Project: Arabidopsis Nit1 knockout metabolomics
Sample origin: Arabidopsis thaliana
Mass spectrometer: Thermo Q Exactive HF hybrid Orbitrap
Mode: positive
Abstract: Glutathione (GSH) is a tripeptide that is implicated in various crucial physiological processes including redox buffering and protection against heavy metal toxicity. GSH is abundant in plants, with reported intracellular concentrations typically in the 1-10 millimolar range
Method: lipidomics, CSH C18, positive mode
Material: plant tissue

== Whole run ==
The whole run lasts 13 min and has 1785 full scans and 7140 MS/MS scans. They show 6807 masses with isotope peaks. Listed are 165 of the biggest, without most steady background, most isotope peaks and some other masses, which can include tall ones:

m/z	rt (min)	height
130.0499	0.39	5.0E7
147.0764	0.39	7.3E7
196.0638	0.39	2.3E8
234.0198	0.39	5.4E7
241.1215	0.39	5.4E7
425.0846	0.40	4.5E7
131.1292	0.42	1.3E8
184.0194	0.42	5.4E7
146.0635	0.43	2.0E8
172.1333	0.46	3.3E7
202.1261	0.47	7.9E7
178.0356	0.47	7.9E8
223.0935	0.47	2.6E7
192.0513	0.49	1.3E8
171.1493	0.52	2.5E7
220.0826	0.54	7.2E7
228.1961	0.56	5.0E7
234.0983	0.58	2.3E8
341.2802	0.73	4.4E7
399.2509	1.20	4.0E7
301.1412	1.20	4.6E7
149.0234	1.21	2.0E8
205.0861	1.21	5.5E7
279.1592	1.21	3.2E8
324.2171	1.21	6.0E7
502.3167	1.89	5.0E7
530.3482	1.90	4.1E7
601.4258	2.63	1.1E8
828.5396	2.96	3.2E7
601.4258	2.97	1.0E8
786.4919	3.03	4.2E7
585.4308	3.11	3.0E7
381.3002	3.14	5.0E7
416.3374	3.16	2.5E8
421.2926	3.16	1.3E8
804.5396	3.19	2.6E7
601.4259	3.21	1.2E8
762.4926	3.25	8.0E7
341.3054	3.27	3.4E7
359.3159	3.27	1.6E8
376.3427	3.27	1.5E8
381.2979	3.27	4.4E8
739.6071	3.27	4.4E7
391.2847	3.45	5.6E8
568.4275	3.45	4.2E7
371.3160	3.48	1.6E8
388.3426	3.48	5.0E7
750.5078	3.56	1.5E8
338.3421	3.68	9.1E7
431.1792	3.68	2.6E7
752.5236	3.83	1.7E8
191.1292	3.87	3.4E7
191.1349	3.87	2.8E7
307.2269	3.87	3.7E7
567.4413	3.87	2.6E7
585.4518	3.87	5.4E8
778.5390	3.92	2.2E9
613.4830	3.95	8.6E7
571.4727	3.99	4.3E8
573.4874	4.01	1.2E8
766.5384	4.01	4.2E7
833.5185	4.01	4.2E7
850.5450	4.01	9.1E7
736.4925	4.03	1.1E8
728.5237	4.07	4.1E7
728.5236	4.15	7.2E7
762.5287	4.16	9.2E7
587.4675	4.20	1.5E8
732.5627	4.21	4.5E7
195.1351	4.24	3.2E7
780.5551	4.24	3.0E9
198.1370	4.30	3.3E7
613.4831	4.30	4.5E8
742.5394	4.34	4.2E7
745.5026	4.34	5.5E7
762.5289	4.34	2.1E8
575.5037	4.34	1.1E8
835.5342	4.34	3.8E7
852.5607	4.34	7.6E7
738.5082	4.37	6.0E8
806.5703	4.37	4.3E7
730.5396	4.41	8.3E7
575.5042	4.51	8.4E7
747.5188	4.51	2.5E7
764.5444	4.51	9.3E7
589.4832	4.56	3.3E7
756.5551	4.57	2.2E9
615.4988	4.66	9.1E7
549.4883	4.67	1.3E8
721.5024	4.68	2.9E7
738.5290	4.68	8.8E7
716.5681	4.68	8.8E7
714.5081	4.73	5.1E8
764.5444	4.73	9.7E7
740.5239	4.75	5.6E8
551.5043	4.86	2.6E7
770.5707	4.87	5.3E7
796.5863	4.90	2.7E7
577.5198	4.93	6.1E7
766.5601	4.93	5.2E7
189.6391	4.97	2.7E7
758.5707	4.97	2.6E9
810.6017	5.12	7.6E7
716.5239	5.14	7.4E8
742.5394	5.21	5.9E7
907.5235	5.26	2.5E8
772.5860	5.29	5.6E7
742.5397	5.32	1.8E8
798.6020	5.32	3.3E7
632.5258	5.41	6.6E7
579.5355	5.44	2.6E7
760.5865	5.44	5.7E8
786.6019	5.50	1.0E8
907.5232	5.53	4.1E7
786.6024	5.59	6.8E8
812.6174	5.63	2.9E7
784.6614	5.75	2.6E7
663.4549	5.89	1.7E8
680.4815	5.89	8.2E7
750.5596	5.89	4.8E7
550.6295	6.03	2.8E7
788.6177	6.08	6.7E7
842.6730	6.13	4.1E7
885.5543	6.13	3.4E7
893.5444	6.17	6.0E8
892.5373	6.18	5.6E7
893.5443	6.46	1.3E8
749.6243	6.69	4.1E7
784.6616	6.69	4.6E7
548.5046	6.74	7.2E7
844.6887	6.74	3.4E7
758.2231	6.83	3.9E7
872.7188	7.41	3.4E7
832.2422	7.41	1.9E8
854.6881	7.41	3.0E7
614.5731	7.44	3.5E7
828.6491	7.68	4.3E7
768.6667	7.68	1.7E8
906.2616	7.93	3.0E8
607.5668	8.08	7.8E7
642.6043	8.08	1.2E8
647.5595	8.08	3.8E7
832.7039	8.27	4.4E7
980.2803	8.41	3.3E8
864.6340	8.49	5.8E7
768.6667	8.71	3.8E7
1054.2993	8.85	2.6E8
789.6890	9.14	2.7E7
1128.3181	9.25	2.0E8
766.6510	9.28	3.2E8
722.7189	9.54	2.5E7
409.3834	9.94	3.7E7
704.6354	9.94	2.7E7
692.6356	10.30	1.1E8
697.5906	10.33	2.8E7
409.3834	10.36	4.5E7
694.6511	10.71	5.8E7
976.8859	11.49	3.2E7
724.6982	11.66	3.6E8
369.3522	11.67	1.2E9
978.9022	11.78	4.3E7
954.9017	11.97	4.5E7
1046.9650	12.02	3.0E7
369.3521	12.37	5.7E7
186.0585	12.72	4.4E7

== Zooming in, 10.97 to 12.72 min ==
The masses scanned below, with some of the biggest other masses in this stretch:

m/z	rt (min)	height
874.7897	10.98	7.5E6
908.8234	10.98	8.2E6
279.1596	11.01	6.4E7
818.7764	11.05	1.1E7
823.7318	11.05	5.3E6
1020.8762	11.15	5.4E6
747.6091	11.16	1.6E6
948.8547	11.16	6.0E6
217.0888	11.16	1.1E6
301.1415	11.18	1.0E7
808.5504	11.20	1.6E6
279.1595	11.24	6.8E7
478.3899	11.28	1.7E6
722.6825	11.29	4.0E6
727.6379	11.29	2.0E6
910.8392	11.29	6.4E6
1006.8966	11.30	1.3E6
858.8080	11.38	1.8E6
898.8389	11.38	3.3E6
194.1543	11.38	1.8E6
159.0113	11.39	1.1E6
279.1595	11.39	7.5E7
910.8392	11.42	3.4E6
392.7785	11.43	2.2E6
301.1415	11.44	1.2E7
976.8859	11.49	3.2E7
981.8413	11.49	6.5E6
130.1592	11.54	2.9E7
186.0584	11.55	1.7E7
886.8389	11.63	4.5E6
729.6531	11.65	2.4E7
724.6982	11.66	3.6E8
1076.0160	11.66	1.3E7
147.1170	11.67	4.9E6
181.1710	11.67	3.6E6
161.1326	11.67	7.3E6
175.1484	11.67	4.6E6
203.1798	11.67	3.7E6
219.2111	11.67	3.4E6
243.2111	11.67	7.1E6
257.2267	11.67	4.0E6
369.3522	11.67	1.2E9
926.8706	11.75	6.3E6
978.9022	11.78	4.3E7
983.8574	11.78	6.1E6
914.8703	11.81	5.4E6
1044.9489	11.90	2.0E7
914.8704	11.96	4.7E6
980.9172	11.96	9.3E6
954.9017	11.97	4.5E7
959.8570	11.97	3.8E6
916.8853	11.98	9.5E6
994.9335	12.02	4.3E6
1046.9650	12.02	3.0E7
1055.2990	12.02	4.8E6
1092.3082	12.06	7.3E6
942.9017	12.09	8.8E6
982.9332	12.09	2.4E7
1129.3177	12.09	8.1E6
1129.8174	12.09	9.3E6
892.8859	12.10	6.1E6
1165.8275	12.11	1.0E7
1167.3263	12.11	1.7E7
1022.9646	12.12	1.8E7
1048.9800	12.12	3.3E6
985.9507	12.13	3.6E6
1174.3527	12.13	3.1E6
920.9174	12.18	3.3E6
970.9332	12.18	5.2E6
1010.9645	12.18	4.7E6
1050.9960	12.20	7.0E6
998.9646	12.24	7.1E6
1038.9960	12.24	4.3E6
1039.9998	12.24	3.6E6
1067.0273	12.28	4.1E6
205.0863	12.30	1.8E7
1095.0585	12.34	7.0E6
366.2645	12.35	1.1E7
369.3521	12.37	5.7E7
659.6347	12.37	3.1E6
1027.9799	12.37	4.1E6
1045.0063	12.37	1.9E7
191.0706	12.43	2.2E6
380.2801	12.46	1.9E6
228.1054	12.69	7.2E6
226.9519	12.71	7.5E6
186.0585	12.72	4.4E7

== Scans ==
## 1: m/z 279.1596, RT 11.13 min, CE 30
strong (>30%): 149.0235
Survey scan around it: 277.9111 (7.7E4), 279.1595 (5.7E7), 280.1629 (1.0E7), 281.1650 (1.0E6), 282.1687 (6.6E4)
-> Tentatively Dibutyl phthalate, CCCCOC(=O)c1ccccc1C(=O)OCCCC or a related isomer (C16H22O4, [M+H]+). Estimated probability 0.61.
Fragment ions: 149.0235 = C8H5O3+
Possible structures for C16H22O4 [M+H]+ (probability): 0.47 Dibutyl phthalate, CCCCOC(=O)c1ccccc1C(=O)OCCCC; 0.07 Diisobutyl phthalate, CC(C)COC(=O)c1ccccc1C(=O)OCC(C)C; 0.06 Octyl hydrogen phthalate, CCCCCCCCOC(=O)c1ccccc1C(=O)O; 0.04 MEHP, CCCCC(CC)COC(=O)c1ccccc1C(=O)O; 0.36 other

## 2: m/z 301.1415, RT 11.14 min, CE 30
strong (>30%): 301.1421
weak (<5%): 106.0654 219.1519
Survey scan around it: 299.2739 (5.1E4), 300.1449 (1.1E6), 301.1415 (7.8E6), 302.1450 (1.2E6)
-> Ion formula probably C16H22NaO4+. A better scan would help confirm this.

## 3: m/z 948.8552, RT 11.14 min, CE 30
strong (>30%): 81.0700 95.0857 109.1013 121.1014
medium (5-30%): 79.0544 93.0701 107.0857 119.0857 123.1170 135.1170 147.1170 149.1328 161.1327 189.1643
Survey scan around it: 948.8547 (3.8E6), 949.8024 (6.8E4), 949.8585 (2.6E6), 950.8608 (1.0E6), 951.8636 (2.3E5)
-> Small ions: 161.1327 C12H17+, 149.1328 C11H17+, 147.1170 C11H15+, 135.1170 C10H15+, 123.1170 C9H15+, 121.1014 C9H13+, 119.0857 C9H11+, 109.1013 C8H13+, 107.0857 C8H11+, 95.0857 C7H11+, 93.0701 C7H9+, 81.0700 C6H9+, 79.0544 C6H7+. No confident formula. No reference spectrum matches.

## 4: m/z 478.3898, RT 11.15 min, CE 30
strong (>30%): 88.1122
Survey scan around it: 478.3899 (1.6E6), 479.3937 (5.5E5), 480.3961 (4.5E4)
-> Ion formula probably C29H52NO4+. Estimated probability 0.71.
Fragment ions: 88.1122 = C5H14N+

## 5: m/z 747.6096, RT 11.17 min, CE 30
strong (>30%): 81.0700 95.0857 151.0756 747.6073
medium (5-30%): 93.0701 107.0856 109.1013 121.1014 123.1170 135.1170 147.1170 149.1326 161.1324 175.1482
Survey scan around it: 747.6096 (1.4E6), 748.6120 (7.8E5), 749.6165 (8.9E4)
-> Small ions: 161.1324 C12H17+, 151.0756 C9H11O2+, 149.1326 C11H17+, 147.1170 C11H15+, 135.1170 C10H15+, 123.1170 C9H15+, 121.1014 C9H13+, 109.1013 C8H13+, 107.0856 C8H11+, 95.0857 C7H11+, 93.0701 C7H9+, 81.0700 C6H9+. Tentative formulas, best first: C53H79O2+ 0.44; C41H83N2O9+ 0.36. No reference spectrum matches.

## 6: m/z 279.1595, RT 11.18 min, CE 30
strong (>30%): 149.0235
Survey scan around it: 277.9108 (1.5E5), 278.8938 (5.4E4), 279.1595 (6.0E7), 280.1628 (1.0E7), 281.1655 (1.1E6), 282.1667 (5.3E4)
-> Tentatively Dibutyl phthalate, CCCCOC(=O)c1ccccc1C(=O)OCCCC or a related isomer (C16H22O4, [M+H]+). Estimated probability 0.61.
Fragment ions: 149.0235 = C8H5O3+
Possible structures for C16H22O4 [M+H]+ (probability): 0.47 Dibutyl phthalate, CCCCOC(=O)c1ccccc1C(=O)OCCCC; 0.07 Diisobutyl phthalate, CC(C)COC(=O)c1ccccc1C(=O)OCC(C)C; 0.05 Octyl hydrogen phthalate, CCCCCCCCOC(=O)c1ccccc1C(=O)O; 0.41 other

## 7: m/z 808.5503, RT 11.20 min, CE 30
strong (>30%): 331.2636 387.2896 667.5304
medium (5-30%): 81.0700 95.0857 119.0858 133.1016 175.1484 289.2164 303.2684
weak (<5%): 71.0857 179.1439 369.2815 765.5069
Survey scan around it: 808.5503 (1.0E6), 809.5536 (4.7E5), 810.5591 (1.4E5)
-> Ion formula probably C45H79NO9P+. Estimated probability 0.88.
Fragment ions: 765.5069 = C43H74O9P+ (loss of C2H5N); 667.5304 = C43H71O5+; 387.2896 = C25H39O3+; 331.2636 = C22H35O2+; 303.2684 = C21H35O+; 289.2164 = C19H29O2+; 179.1439 = C12H19O+; 175.1484 = C13H19+; 133.1016 = C10H13+; 119.0858 = C9H11+; 95.0857 = C7H11+; 81.0700 = C6H9+; 71.0857 = C5H11+

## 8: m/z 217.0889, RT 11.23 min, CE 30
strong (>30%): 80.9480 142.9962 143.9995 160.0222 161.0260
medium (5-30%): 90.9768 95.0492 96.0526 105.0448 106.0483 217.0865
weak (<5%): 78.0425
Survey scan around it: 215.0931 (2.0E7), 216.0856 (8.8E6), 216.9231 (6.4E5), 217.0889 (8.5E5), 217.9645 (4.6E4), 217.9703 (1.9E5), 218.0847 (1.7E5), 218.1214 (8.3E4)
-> Losses from the precursor: C4H8 to 161.0260. Small ions: 95.0492 C6H7O+. No confident formula. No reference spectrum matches.

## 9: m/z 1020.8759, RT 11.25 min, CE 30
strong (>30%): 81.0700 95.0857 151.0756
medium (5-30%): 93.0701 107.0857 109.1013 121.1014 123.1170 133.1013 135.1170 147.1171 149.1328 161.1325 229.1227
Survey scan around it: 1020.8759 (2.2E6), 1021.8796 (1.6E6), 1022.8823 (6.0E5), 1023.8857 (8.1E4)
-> Small ions: 161.1325 C12H17+, 151.0756 C9H11O2+, 149.1328 C11H17+, 147.1171 C11H15+, 135.1170 C10H15+, 133.1013 C10H13+, 123.1170 C9H15+, 121.1014 C9H13+, 109.1013 C8H13+, 107.0857 C8H11+, 95.0857 C7H11+, 93.0701 C7H9+, 81.0700 C6H9+. No confident formula. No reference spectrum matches.

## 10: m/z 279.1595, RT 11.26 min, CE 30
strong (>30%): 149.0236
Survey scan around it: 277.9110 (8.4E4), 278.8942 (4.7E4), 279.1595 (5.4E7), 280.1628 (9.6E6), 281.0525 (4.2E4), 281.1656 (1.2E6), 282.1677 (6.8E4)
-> Tentatively Dibutyl phthalate, CCCCOC(=O)c1ccccc1C(=O)OCCCC or a related isomer (C16H22O4, [M+H]+). Estimated probability 0.61. Likely class: Benzene and substituted derivatives.
Fragment ions: 149.0236 = C8H5O3+
Possible structures for C16H22O4 [M+H]+ (probability): 0.48 Dibutyl phthalate, CCCCOC(=O)c1ccccc1C(=O)OCCCC; 0.07 Diisobutyl phthalate, CC(C)COC(=O)c1ccccc1C(=O)OCC(C)C; 0.05 Octyl hydrogen phthalate, CCCCCCCCOC(=O)c1ccccc1C(=O)O; 0.40 other

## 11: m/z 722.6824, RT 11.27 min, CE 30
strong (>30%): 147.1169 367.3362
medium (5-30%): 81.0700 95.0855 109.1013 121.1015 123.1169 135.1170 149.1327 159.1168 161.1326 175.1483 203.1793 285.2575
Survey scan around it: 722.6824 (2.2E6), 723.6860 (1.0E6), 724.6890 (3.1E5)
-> Tentatively the lipid CE 22:2 (C49H84O2, [M+NH4]+). Estimated probability 0.96.
Fragment ions: 367.3362 = C27H43+; 285.2575 = C21H33+; 203.1793 = C15H23+; 175.1483 = C13H19+; 161.1326 = C12H17+; 159.1168 = C12H15+; 149.1327 = C11H17+; 147.1169 = C11H15+; 135.1170 = C10H15+; 123.1169 = C9H15+; 121.1015 = C9H13+; 109.1013 = C8H13+; 95.0855 = C7H11+; 81.0700 = C6H9+

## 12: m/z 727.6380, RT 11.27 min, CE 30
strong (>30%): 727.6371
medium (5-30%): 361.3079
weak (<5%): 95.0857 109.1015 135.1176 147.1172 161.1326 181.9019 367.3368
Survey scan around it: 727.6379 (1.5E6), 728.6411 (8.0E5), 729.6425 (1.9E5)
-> Elutes with scan 11, and together they fit one molecule, C49H84O2, as [M+NH4]+ there and [M+Na]+ here. Likely SE 27:2/22:1, CCCCCCCCC=CCCCCCCCCCCCC(=O)OC1CCC2(C)C(=CCC3C2CCC2(C)C(C(C)CCC=C(C)C)CCC32)C1 or a close isomer (C49H84O2, [M+Na]+). Estimated probability 0.76.
Fragment ions: 727.6371 = precursor; 367.3368 = C27H43+; 361.3079 = C22H42NaO2+; 161.1326 = C12H17+; 147.1172 = C11H15+; 135.1176 = C10H15+; 109.1015 = C8H13+; 95.0857 = C7H11+

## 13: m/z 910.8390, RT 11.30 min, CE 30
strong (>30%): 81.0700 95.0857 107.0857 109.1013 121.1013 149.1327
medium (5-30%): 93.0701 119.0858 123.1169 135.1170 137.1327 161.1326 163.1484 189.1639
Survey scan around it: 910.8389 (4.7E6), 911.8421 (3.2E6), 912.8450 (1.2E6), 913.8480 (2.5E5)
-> Small ions: 163.1484 C12H19+, 161.1326 C12H17+, 149.1327 C11H17+, 137.1327 C10H17+, 135.1170 C10H15+, 123.1169 C9H15+, 121.1013 C9H13+, 119.0858 C9H11+, 109.1013 C8H13+, 107.0857 C8H11+, 95.0857 C7H11+, 93.0701 C7H9+, 81.0700 C6H9+. No confident formula. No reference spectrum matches.

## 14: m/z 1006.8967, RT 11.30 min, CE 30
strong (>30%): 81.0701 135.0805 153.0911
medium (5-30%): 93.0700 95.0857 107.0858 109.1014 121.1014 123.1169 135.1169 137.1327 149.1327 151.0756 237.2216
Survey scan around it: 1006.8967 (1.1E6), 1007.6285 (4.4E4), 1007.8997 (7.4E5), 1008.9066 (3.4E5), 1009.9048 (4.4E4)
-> Small ions: 153.0911 C9H13O2+, 151.0756 C9H11O2+, 149.1327 C11H17+, 137.1327 C10H17+, 135.1169 C10H15+, 135.0805 C9H11O+, 123.1169 C9H15+, 121.1014 C9H13+, 109.1014 C8H13+, 107.0858 C8H11+, 95.0857 C7H11+, 93.0700 C7H9+, 81.0701 C6H9+. No confident formula. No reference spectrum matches.

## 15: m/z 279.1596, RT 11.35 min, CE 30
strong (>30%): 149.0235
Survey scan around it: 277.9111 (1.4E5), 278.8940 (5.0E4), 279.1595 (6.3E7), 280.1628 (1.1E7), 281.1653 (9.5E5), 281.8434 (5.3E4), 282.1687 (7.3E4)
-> Tentatively Dibutyl phthalate, CCCCOC(=O)c1ccccc1C(=O)OCCCC or a related isomer (C16H22O4, [M+H]+). Estimated probability 0.61.
Fragment ions: 149.0235 = C8H5O3+
Possible structures for C16H22O4 [M+H]+ (probability): 0.47 Dibutyl phthalate, CCCCOC(=O)c1ccccc1C(=O)OCCCC; 0.06 Diisobutyl phthalate, CC(C)COC(=O)c1ccccc1C(=O)OCC(C)C; 0.05 Octyl hydrogen phthalate, CCCCCCCCOC(=O)c1ccccc1C(=O)O; 0.04 MEHP, CCCCC(CC)COC(=O)c1ccccc1C(=O)O; 0.38 other

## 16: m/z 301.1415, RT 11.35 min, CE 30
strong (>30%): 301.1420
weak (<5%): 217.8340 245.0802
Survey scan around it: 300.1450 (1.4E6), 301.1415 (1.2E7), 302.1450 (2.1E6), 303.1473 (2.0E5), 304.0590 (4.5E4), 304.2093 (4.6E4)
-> Composition C16H22NaO4+; not identified further. A better scan would help confirm this.

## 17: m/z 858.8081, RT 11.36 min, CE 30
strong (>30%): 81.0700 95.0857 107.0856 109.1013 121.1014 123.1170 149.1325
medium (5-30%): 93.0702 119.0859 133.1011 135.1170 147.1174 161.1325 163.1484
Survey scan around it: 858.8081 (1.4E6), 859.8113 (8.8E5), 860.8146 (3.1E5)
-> Small ions: 163.1484 C12H19+, 161.1325 C12H17+, 149.1325 C11H17+, 147.1174 C11H15+, 135.1170 C10H15+, 133.1011 C10H13+, 123.1170 C9H15+, 121.1014 C9H13+, 119.0859 C9H11+, 109.1013 C8H13+, 107.0856 C8H11+, 95.0857 C7H11+, 93.0702 C7H9+, 81.0700 C6H9+. No confident formula. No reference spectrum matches.

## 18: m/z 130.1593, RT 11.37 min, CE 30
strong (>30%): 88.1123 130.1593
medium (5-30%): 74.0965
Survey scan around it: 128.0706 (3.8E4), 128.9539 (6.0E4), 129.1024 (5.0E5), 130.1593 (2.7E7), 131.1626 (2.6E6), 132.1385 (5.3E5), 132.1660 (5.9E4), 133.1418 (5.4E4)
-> Composition C8H20N+; not identified further. Estimated probability 1.00. Likely class: Organonitrogen compounds.
Fragment ions: 130.1593 = precursor; 88.1123 = C5H14N+ (loss of C3H6); 74.0965 = C4H12N+ (loss of C4H8)

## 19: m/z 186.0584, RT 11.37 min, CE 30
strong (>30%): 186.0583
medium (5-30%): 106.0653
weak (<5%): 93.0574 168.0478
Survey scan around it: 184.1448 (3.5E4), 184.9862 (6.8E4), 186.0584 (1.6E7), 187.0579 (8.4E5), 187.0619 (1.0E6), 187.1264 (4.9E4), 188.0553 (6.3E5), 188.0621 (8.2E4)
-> Ion formula probably C8H12NO2S+. The call may need more than this one scan. Estimated probability 0.84.
Fragment ions: 186.0583 = precursor; 168.0478 = C8H10NOS+ (loss of H2O); 106.0653 = C7H8N+ (loss of CH4O2S); 93.0574 = C6H7N+•

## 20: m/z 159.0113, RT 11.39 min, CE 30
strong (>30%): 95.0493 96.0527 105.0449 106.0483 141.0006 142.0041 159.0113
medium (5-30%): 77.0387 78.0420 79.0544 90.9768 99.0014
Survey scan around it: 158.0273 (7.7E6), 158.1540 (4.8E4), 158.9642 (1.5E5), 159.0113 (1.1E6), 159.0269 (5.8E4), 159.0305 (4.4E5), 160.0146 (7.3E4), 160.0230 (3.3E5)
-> Best structure, with high confidence: Benzenesulfonic acid, O=S(=O)(O)c1ccccc1 (C6H6O3S, [M+H]+). Much of the strong signal is not assigned to this ion.

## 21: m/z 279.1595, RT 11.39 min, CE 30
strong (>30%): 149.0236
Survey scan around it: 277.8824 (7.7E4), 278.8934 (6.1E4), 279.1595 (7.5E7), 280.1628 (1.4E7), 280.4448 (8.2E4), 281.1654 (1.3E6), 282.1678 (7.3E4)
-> Tentatively Dibutyl phthalate, CCCCOC(=O)c1ccccc1C(=O)OCCCC or a related isomer (C16H22O4, [M+H]+). Estimated probability 0.63.
Fragment ions: 149.0236 = C8H5O3+
Possible structures for C16H22O4 [M+H]+ (probability): 0.48 Dibutyl phthalate, CCCCOC(=O)c1ccccc1C(=O)OCCCC; 0.07 Diisobutyl phthalate, CC(C)COC(=O)c1ccccc1C(=O)OCC(C)C; 0.05 Octyl hydrogen phthalate, CCCCCCCCOC(=O)c1ccccc1C(=O)O; 0.04 MEHP, CCCCC(CC)COC(=O)c1ccccc1C(=O)O; 0.36 other

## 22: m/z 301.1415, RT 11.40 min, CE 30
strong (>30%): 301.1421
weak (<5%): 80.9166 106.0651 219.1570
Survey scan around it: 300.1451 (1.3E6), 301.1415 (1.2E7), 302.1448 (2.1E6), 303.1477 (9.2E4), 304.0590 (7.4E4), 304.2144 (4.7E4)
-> Ion formula probably C16H22NaO4+. A better scan would help confirm this.

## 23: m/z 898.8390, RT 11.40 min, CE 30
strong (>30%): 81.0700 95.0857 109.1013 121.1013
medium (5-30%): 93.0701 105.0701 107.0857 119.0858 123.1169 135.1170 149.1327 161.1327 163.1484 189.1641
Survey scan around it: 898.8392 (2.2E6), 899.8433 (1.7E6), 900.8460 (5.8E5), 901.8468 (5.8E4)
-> Ion formula probably C62H108NO2+. Estimated probability 0.50.
Fragment ions: 189.1641 = C14H21+; 163.1484 = C12H19+; 161.1327 = C12H17+; 149.1327 = C11H17+; 135.1170 = C10H15+; 123.1169 = C9H15+; 121.1013 = C9H13+; 119.0858 = C9H11+; 109.1013 = C8H13+; 107.0857 = C8H11+; 105.0701 = C8H9+; 95.0857 = C7H11+; 93.0701 = C7H9+; 81.0700 = C6H9+

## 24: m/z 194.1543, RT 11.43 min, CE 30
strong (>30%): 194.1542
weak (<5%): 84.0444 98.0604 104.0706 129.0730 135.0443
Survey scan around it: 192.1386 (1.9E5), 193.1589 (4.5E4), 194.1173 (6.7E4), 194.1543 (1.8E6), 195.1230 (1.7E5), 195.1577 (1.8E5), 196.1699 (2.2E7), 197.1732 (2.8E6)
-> Ion formula probably C12H20NO+. The call may need more than this one scan.

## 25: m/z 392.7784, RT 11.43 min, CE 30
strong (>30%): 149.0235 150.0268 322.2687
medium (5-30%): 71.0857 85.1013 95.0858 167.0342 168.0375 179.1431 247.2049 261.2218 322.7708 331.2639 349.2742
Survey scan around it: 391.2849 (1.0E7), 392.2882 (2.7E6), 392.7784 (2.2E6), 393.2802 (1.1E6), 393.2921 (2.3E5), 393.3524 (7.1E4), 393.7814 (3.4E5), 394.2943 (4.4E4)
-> Small ions: 95.0858 C7H11+, 85.1013 C6H13+, 71.0857 C5H11+. No confident formula. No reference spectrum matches. The spectrum may be mixed.

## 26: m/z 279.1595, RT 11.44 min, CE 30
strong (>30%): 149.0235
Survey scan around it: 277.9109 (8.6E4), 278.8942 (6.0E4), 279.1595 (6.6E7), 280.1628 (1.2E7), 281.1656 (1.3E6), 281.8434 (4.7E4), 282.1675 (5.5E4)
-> Tentatively Dibutyl phthalate, CCCCOC(=O)c1ccccc1C(=O)OCCCC or a related isomer (C16H22O4, [M+H]+). Estimated probability 0.61. Likely class: Benzene and substituted derivatives.
Fragment ions: 149.0235 = C8H5O3+
Possible structures for C16H22O4 [M+H]+ (probability): 0.47 Dibutyl phthalate, CCCCOC(=O)c1ccccc1C(=O)OCCCC; 0.06 Diisobutyl phthalate, CC(C)COC(=O)c1ccccc1C(=O)OCC(C)C; 0.05 Octyl hydrogen phthalate, CCCCCCCCOC(=O)c1ccccc1C(=O)O; 0.42 other

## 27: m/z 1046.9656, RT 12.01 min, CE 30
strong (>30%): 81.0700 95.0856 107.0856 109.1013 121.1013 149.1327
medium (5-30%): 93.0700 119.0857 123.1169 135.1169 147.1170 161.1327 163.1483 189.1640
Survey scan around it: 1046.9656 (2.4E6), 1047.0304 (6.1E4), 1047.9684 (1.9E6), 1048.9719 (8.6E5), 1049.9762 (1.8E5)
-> Small ions: 163.1483 C12H19+, 161.1327 C12H17+, 149.1327 C11H17+, 147.1170 C11H15+, 135.1169 C10H15+, 123.1169 C9H15+, 121.1013 C9H13+, 119.0857 C9H11+, 109.1013 C8H13+, 107.0856 C8H11+, 95.0856 C7H11+, 93.0700 C7H9+, 81.0700 C6H9+. No confident formula. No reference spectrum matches.

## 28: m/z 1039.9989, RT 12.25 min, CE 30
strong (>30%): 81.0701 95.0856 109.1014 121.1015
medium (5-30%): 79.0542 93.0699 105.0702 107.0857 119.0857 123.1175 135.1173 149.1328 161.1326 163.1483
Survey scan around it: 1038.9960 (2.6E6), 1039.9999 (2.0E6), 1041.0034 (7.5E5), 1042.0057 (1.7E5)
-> Small ions: 163.1483 C12H19+, 161.1326 C12H17+, 149.1328 C11H17+, 135.1173 C10H15+, 121.1015 C9H13+, 119.0857 C9H11+, 109.1014 C8H13+, 107.0857 C8H11+, 105.0702 C8H9+, 95.0856 C7H11+, 93.0699 C7H9+, 81.0701 C6H9+, 79.0542 C6H7+. No confident formula. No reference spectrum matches.

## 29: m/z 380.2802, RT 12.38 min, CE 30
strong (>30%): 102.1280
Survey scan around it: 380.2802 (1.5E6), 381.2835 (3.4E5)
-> Composition C22H38NO4+; not identified further. Estimated probability 0.95.
Fragment ions: 102.1280 = C6H16N+

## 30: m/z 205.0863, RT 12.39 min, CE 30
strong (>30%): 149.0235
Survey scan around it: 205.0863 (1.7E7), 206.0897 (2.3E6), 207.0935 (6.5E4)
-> Composition C12H13O3+; not identified further. Estimated probability 0.96.
Fragment ions: 149.0235 = C8H5O3+ (loss of C4H8)

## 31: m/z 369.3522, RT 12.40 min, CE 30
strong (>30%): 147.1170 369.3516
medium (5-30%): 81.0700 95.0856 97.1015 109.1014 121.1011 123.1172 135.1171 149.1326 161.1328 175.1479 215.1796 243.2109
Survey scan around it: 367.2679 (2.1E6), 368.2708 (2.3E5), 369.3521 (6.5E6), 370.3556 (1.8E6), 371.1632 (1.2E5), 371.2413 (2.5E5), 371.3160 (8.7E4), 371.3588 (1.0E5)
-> Composition C27H45+; not identified further. Estimated probability 1.00.
Fragment ions: 369.3516 = precursor; 243.2109 = C18H27+; 215.1796 = C16H23+; 175.1479 = C13H19+; 161.1328 = C12H17+; 149.1326 = C11H17+; 147.1170 = C11H15+; 135.1171 = C10H15+; 123.1172 = C9H15+; 121.1011 = C9H13+; 109.1014 = C8H13+; 97.1015 = C7H13+; 95.0856 = C7H11+; 81.0700 = C6H9+

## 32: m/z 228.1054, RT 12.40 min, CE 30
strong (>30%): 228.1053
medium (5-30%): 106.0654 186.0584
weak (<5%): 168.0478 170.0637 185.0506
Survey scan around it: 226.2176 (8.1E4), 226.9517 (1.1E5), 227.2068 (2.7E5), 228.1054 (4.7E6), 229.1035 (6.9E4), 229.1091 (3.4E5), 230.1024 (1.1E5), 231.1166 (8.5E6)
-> Ion C11H18NO2S+; neutral C11H17NO2S, RDBE 4; structure open.
Fragment ions: 228.1053 = precursor; 186.0584 = C8H12NO2S+ (loss of C3H6); 185.0506 = C8H11NO2S+•; 170.0637 = C8H12NOS+ (loss of C3H6O); 168.0478 = C8H10NOS+ (loss of C3H8O); 106.0654 = C7H8N+

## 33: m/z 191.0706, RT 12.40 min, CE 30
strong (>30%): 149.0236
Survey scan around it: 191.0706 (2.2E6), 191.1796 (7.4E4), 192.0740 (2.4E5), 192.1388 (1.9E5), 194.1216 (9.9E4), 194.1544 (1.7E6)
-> Composition C11H11O3+; not identified further. Estimated probability 0.95.
Fragment ions: 149.0236 = C8H5O3+ (loss of C3H6)
Possible structures for C11H12O4 [M+H-H2O]+ (probability): 0.30 2-propoxycarbonylbenzoic acid, CCCOC(=O)c1ccccc1C(=O)O; 0.70 other

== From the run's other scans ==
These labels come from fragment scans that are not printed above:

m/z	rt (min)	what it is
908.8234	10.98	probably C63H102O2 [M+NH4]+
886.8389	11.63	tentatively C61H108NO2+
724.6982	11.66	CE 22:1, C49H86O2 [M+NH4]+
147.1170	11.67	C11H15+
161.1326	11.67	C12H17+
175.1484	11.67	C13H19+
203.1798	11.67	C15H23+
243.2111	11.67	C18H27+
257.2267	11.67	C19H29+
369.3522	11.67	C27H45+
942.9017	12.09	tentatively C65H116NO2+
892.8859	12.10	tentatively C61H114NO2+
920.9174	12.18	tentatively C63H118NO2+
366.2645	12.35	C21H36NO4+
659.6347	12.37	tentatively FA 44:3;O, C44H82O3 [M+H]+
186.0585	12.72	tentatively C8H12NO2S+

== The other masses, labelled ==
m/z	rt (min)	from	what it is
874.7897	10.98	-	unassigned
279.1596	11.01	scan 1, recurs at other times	tentatively Dibutyl phthalate or an isomer, C16H22O4 [M+H]+, usually a lab contaminant (perhaps background, or a peak's tail)
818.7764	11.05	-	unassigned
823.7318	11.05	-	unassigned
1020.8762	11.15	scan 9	unassigned
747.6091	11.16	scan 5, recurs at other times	unassigned (perhaps background, or a peak's tail)
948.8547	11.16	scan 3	unassigned
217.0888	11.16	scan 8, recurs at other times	unassigned (perhaps background, or a peak's tail)
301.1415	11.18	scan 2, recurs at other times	tentatively C16H22NaO4+ (perhaps background, or a peak's tail)
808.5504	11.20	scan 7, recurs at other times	tentatively C45H79NO9P+ (perhaps background, or a peak's tail)
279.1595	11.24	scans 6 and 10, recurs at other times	tentatively Dibutyl phthalate or an isomer, C16H22O4 [M+H]+, usually a lab contaminant (perhaps background, or a peak's tail)
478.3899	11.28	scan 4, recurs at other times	tentatively C29H52NO4+ (perhaps background, or a peak's tail)
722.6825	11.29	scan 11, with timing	probably [M+NH4]+ of the molecule that gives 727.6379 (likely SE 27:2/22:1 or an isomer)
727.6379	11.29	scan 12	likely SE 27:2/22:1 or an isomer, C49H84O2 [M+Na]+
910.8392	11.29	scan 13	unassigned
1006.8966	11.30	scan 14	unassigned
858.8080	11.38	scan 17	unassigned
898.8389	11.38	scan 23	tentatively C62H108NO2+
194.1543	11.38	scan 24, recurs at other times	tentatively C12H20NO+ (perhaps background, or a peak's tail)
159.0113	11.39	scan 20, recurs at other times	likely Benzenesulfonic acid, C6H6O3S [M+H]+ (the spectrum may be mixed), usually a lab contaminant (perhaps background, or a peak's tail)
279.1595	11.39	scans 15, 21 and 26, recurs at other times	tentatively Dibutyl phthalate or an isomer, C16H22O4 [M+H]+, usually a lab contaminant (perhaps background, or a peak's tail)
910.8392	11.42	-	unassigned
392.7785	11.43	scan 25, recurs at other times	unassigned (perhaps background, or a peak's tail)
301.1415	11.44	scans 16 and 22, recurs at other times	probably C16H22NaO4+ (perhaps background, or a peak's tail)
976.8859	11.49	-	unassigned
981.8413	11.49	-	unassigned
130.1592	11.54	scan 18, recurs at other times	C8H20N+ (perhaps background, or a peak's tail)
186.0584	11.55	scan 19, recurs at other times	tentatively C8H12NO2S+ (perhaps background, or a peak's tail)
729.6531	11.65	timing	probably [M+Na]+ of the molecule that gives 724.6982 (CE 22:1)
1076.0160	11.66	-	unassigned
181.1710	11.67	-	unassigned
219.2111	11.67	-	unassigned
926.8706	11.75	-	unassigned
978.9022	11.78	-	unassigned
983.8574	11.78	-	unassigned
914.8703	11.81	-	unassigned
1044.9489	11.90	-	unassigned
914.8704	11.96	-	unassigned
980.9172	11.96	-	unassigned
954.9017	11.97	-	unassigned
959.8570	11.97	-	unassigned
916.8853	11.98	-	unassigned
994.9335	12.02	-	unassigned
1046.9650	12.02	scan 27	unassigned
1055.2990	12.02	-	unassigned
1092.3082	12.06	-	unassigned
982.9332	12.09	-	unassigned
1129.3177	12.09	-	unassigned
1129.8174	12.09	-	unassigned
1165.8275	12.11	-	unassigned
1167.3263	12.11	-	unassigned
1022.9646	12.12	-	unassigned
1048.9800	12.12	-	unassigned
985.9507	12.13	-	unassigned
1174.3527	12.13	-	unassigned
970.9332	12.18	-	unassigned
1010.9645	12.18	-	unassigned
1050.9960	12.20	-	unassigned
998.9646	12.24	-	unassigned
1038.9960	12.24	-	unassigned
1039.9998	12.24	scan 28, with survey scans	probably an isotope peak of 1038.9960
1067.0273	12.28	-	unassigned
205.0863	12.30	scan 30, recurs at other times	C12H13O3+ (perhaps background, or a peak's tail)
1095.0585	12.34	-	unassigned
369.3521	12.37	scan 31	C27H45+
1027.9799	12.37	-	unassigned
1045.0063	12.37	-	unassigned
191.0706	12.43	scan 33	C11H11O3+
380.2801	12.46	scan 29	C22H38NO4+
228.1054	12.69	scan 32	C11H18NO2S+
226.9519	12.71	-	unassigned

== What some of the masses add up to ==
- At 11.29 min, 2 masses probably come from one molecule, likely SE 27:2/22:1 or an isomer (C49H84O2): 727.6379 [M+Na]+ and 722.6825 [M+NH4]+.
- At 11.66 min, 2 masses probably come from one molecule, CE 22:1 (C49H86O2): 724.6982 [M+NH4]+ and 729.6531 [M+Na]+.